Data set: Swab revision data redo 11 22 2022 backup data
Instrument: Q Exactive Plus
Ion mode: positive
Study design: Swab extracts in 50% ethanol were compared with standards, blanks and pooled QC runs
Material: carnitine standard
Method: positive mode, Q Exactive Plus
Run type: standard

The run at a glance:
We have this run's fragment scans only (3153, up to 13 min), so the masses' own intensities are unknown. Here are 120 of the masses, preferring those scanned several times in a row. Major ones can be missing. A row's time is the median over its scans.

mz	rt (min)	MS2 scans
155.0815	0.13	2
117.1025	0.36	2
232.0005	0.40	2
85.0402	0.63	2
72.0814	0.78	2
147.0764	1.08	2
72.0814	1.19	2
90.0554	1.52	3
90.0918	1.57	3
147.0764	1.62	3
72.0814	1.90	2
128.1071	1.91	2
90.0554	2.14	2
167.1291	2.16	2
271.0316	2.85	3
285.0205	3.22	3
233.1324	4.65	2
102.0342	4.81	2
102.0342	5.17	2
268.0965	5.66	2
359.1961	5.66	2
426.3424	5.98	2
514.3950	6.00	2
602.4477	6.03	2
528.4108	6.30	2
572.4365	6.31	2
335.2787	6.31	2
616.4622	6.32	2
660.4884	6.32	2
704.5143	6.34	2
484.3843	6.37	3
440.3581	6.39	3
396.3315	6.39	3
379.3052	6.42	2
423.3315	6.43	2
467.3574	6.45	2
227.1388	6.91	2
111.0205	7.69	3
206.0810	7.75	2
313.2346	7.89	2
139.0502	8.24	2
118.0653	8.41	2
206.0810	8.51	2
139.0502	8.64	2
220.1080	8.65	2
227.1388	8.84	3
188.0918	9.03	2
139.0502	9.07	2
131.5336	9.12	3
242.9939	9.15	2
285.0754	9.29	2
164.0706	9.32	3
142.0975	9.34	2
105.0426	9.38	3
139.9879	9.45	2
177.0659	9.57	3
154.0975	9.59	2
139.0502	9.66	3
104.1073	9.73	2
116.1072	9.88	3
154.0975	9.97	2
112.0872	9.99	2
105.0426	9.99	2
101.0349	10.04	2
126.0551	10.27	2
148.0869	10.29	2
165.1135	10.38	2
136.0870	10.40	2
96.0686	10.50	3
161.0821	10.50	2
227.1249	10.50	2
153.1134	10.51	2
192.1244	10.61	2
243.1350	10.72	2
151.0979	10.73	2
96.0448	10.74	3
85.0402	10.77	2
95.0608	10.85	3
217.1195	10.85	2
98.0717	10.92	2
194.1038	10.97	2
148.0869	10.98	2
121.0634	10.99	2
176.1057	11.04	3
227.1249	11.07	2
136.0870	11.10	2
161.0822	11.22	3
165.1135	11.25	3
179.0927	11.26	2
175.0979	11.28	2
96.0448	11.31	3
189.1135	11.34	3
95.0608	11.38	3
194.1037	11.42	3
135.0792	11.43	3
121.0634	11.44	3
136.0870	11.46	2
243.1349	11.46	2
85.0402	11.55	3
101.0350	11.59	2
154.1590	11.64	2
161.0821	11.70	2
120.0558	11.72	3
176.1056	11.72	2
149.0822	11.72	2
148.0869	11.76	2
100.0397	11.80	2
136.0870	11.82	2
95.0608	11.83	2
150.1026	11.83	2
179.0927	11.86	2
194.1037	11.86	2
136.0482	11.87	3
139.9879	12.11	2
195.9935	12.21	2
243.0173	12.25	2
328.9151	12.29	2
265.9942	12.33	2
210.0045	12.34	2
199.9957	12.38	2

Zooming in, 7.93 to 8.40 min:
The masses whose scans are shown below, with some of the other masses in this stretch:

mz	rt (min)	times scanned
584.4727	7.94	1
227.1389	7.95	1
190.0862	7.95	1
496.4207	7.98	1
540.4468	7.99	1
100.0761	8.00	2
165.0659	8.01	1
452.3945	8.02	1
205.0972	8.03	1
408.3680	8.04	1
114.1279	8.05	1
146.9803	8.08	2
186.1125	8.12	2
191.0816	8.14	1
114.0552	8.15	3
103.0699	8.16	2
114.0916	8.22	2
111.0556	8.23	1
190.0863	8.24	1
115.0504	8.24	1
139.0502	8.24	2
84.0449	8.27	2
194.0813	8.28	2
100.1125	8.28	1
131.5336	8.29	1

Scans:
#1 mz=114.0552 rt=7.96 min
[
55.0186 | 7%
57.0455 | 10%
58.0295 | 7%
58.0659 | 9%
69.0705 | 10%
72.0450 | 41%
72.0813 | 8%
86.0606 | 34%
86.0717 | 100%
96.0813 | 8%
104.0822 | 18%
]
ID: C5H8NO2+; most likely C5H7NO2 as [M+H]+. No structure assigned.

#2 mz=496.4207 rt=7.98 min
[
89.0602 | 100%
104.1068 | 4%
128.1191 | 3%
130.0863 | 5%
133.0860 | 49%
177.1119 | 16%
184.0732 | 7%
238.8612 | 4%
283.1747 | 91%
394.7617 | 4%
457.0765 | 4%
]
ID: C26H58NO7+; most likely C26H54O7 as [M+NH4]+. No structure assigned.
Peaks:
- 283.1747: C12H27O7+

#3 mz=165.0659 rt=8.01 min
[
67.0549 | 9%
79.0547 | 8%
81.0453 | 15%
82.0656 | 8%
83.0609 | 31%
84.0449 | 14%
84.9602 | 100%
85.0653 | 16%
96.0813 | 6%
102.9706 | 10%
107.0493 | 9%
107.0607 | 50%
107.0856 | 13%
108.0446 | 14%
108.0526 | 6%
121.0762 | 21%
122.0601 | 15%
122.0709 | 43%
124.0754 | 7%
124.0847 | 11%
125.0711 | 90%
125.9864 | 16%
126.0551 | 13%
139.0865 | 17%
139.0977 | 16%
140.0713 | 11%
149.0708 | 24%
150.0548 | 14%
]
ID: C8H9N2O2+; most likely C8H8N2O2 as [M+H]+. No structure assigned.

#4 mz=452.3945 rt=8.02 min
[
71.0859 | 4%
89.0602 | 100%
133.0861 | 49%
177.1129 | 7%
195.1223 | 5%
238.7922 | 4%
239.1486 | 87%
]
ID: [M+NH4]+ of C24H50O6; probably CCCCCCCCCCCCCCOCCOCCOCCOCCOCCO or a near isomer.
Peaks:
- 71.0859: C5H11+
- 195.1223: C8H19O5+
- 239.1486: C10H23O6+

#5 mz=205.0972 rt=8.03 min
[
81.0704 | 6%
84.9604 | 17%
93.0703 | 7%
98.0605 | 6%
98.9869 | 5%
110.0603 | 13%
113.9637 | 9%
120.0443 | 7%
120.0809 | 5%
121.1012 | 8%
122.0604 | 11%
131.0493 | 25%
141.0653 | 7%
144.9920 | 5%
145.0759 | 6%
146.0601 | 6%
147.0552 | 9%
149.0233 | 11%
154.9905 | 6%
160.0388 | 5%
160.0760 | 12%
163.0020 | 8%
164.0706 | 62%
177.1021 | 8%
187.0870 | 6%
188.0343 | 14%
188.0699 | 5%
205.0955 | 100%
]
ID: Formula candidates: C11H13N2O2+ 0.85. If right, neutral C11H12N2O2, [M+H]+. Under C11H13N2O2+: assigned ions: 187.0870 C11H11N2O+, 177.1021 C10H13N2O+, 164.0706 C9H10NO2+, 160.0760 C10H10NO+, 160.0388 C9H6NO2+, 147.0552 C8H7N2O+, 146.0601 C9H8NO+, 145.0759 C9H9N2+, 141.0653 C6H9N2O2+, 131.0493 C9H7O+, 122.0604 C7H8NO+, 121.1012 C9H13+, 120.0809 C8H10N+, 120.0443 C7H6NO+, 110.0603 C6H8NO+, 98.0605 C5H8NO+, 93.0703 C7H9+, 81.0704 C6H9+. Neutral losses: CO to 177.1021, CH3NO to 160.0760.

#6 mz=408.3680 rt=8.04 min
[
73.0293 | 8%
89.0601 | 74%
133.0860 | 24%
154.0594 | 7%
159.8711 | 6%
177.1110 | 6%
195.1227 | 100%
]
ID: Tentatively 2-[2-[2-(2-tetradecoxyethoxy)ethoxy]ethoxy]ethanol, CCCCCCCCCCCCCCOCCOCCOCCOCCO or a related isomer (C22H46O5, [M+NH4]+).
Peaks:
- 73.0293: C3H5O2+
- 195.1227: C8H19O5+

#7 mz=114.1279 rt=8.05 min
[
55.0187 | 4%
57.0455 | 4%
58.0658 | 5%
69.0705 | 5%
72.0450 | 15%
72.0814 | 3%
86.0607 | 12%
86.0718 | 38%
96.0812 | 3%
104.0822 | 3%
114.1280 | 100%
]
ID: Ion formula probably C7H16N+.

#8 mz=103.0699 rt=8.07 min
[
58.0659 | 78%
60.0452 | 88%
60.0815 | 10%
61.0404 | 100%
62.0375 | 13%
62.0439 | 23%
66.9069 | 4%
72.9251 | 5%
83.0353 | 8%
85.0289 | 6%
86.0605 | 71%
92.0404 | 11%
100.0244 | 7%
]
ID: Unknown.

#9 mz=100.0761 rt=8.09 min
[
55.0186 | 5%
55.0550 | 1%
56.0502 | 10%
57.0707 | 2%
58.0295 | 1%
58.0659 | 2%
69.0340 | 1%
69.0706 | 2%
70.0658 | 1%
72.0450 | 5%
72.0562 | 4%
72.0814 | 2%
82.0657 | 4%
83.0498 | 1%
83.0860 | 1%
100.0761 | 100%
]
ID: The ion is C5H10NO+.
Peaks:
- 55.0186: C3H3O+
- 55.0550: C4H7+
- 56.0502: C3H6N+
- 57.0707: C4H9+
- 58.0295: C2H4NO+
- 58.0659: C3H8N+
- 69.0340: C4H5O+
- 70.0658: C4H8N+
- 72.0450: C3H6NO+
- 72.0814: C4H10N+
- 82.0657: C5H8N+
- 83.0498: C5H7O+
- 100.0761: C5H10NO+ precursor

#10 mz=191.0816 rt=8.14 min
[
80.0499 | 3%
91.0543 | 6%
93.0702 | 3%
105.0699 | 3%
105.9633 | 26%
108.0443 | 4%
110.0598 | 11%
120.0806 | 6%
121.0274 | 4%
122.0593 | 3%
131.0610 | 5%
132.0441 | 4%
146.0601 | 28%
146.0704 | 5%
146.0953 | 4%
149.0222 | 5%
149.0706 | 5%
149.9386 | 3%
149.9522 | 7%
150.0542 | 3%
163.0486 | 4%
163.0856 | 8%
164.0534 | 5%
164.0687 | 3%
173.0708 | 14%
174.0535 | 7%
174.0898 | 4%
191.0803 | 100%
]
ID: Neutral losses: H2O to 173.0708, C2H2O to 149.0706, CH3NO to 146.0601, C2H4O2 to 131.0610. Low-mass fragments fit 131.0610 C8H7N2+, 120.0806 C8H10N+, 105.0699 C8H9+, 93.0702 C7H9+, 91.0543 C7H7+, 80.0499 C5H6N+. Often a marker: 120.0806 (phenylalanine immonium), 91.0543 (benzyl or tropylium); isomers are possible.

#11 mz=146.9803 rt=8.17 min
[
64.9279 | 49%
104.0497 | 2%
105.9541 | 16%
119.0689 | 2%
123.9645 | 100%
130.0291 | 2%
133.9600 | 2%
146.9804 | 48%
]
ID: Reads as inorganic or metal-containing ion.

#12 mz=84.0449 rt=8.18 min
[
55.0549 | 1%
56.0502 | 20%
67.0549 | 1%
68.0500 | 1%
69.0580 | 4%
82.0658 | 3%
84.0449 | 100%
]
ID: C4H6NO+; most likely C4H5NO as [M+H]+. No structure assigned.
Peaks:
- 56.0502: C3H6N+
- 84.0449: C4H6NO+ precursor

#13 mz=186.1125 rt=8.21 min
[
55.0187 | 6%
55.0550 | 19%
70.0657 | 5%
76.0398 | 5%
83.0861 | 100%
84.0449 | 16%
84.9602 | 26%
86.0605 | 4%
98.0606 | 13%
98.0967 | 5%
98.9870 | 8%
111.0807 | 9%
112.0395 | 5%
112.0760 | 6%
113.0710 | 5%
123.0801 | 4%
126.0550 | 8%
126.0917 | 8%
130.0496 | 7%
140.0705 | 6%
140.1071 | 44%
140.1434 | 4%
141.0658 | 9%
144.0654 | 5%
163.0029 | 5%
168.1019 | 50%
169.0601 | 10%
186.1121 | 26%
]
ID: The ion is C9H16NO3+.
Peaks:
- 55.0187: C3H3O+
- 55.0550: C4H7+
- 70.0657: C4H8N+
- 76.0398: C2H6NO2+
- 83.0861: C6H11+
- 84.0449: C4H6NO+
- 86.0605: C4H8NO+
- 98.0606: C5H8NO+
- 98.0967: C6H12N+
- 111.0807: C7H11O+
- 112.0395: C5H6NO2+
- 112.0760: C6H10NO+
- 123.0801: C8H11O+
- 126.0550: C6H8NO2+
- 126.0917: C7H12NO+
- 130.0496: C5H8NO3+
- 140.0705: C7H10NO2+
- 140.1071: C8H14NO+
- 144.0654: C6H10NO3+
- 168.1019: C9H14NO2+
- 186.1121: C9H16NO3+ precursor

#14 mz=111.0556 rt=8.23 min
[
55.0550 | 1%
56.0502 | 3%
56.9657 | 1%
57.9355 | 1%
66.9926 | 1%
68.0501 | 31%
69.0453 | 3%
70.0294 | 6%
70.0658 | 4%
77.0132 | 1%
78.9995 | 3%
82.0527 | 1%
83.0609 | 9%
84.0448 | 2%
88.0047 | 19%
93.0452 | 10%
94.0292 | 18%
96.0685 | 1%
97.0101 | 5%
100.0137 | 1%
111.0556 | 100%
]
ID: Neutral losses: NH3 to 94.0292, H2O to 93.0452, CO to 83.0609, HNCO to 68.0501. Low-mass fragments fit 94.0292 C5H4NO+, 93.0452 C5H5N2+, 84.0448 C4H6NO+, 83.0609 C4H7N2+, 70.0294 C3H4NO+, 69.0453 C3H5N2+, 68.0501 C4H6N+, 56.0502 C3H6N+.

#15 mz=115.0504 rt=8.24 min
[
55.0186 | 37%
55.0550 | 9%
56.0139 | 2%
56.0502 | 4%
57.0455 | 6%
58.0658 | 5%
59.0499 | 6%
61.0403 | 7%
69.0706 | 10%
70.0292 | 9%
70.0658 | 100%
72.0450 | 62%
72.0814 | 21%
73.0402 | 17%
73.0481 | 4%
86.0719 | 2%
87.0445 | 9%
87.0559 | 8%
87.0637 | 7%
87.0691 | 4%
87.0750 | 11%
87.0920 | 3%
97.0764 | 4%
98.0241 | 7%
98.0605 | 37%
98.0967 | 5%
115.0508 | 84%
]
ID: The ion is C4H7N2O2+.

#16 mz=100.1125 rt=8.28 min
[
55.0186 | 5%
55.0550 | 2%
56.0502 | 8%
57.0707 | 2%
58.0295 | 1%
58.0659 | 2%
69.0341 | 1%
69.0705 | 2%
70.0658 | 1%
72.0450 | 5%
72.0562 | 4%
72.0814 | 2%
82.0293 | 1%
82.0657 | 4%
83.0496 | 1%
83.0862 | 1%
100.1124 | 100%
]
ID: Ion formula probably C6H14N+.

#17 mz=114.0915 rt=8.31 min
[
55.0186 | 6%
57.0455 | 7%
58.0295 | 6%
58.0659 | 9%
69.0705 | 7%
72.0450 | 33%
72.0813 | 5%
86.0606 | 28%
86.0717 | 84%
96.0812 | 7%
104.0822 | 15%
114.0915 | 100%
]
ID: The ion is C6H12NO+.

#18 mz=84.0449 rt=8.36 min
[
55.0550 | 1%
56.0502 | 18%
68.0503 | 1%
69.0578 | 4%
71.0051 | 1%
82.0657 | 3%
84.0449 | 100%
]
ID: C4H6NO+; most likely C4H5NO as [M+H]+. No structure assigned.
Peaks:
- 56.0502: C3H6N+
- 84.0449: C4H6NO+ precursor

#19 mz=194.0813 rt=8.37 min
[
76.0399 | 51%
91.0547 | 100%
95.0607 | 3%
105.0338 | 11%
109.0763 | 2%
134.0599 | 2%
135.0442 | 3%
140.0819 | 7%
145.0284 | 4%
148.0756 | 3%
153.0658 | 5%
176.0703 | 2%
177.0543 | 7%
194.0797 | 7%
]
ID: Tentatively Phenylacetylglycine, O=C(O)CNC(=O)Cc1ccccc1 or a related isomer (C10H11NO3, [M+H]+).
Peaks:
- 76.0399: C2H6NO2+
- 91.0547: C7H7+
- 105.0338: C7H5O+
- 177.0543: C10H9O3+
- 194.0797: C10H12NO3+ precursor
Ranked candidates for C10H11NO3 [M+H]+:
- 0.36 Phenylacetylglycine, O=C(O)CNC(=O)Cc1ccccc1
- 0.64 something else

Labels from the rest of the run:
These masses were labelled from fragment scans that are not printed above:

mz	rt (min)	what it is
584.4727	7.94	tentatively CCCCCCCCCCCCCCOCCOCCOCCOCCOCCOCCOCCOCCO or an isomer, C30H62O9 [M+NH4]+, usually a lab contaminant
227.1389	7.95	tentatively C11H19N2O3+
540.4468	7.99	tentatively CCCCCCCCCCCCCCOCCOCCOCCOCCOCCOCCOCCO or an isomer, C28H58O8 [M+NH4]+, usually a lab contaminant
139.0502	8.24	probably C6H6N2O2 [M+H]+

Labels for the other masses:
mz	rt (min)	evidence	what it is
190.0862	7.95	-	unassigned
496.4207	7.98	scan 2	probably C26H54O7 [M+NH4]+, in a PEG-type series, so probably a contaminant
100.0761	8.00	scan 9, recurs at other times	C5H10NO+ (perhaps background, or a peak's tail)
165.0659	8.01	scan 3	probably C8H8N2O2 [M+H]+
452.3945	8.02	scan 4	likely CCCCCCCCCCCCCCOCCOCCOCCOCCOCCO or an isomer, C24H50O6 [M+NH4]+, usually a lab contaminant
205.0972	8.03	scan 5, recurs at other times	unassigned (perhaps background, or a peak's tail)
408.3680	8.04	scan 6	tentatively 2-[2-[2-(2-tetradecoxyethoxy)ethoxy]ethoxy]ethanol or an isomer, C22H46O5 [M+NH4]+, usually a lab contaminant
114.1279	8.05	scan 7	tentatively C7H16N+
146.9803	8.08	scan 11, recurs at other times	probably an inorganic or metal-containing ion (perhaps background, or a peak's tail)
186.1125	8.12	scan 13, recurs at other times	C9H16NO3+ (perhaps background, or a peak's tail)
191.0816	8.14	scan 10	unassigned
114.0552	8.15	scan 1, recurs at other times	probably C5H7NO2 [M+H]+ (perhaps background, or a peak's tail)
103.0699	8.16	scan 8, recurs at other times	unassigned (perhaps background, or a peak's tail)
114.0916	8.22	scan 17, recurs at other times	probably C6H12NO+ (perhaps background, or a peak's tail)
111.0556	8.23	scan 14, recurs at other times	unassigned (perhaps background, or a peak's tail)
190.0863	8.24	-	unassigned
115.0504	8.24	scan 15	probably C4H7N2O2+
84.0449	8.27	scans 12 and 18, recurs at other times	probably C4H5NO [M+H]+ (perhaps background, or a peak's tail)
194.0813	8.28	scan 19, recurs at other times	tentatively Phenylacetylglycine or an isomer, C10H11NO3 [M+H]+ (perhaps background, or a peak's tail)
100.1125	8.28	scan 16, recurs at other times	tentatively C6H14N+ (perhaps background, or a peak's tail)
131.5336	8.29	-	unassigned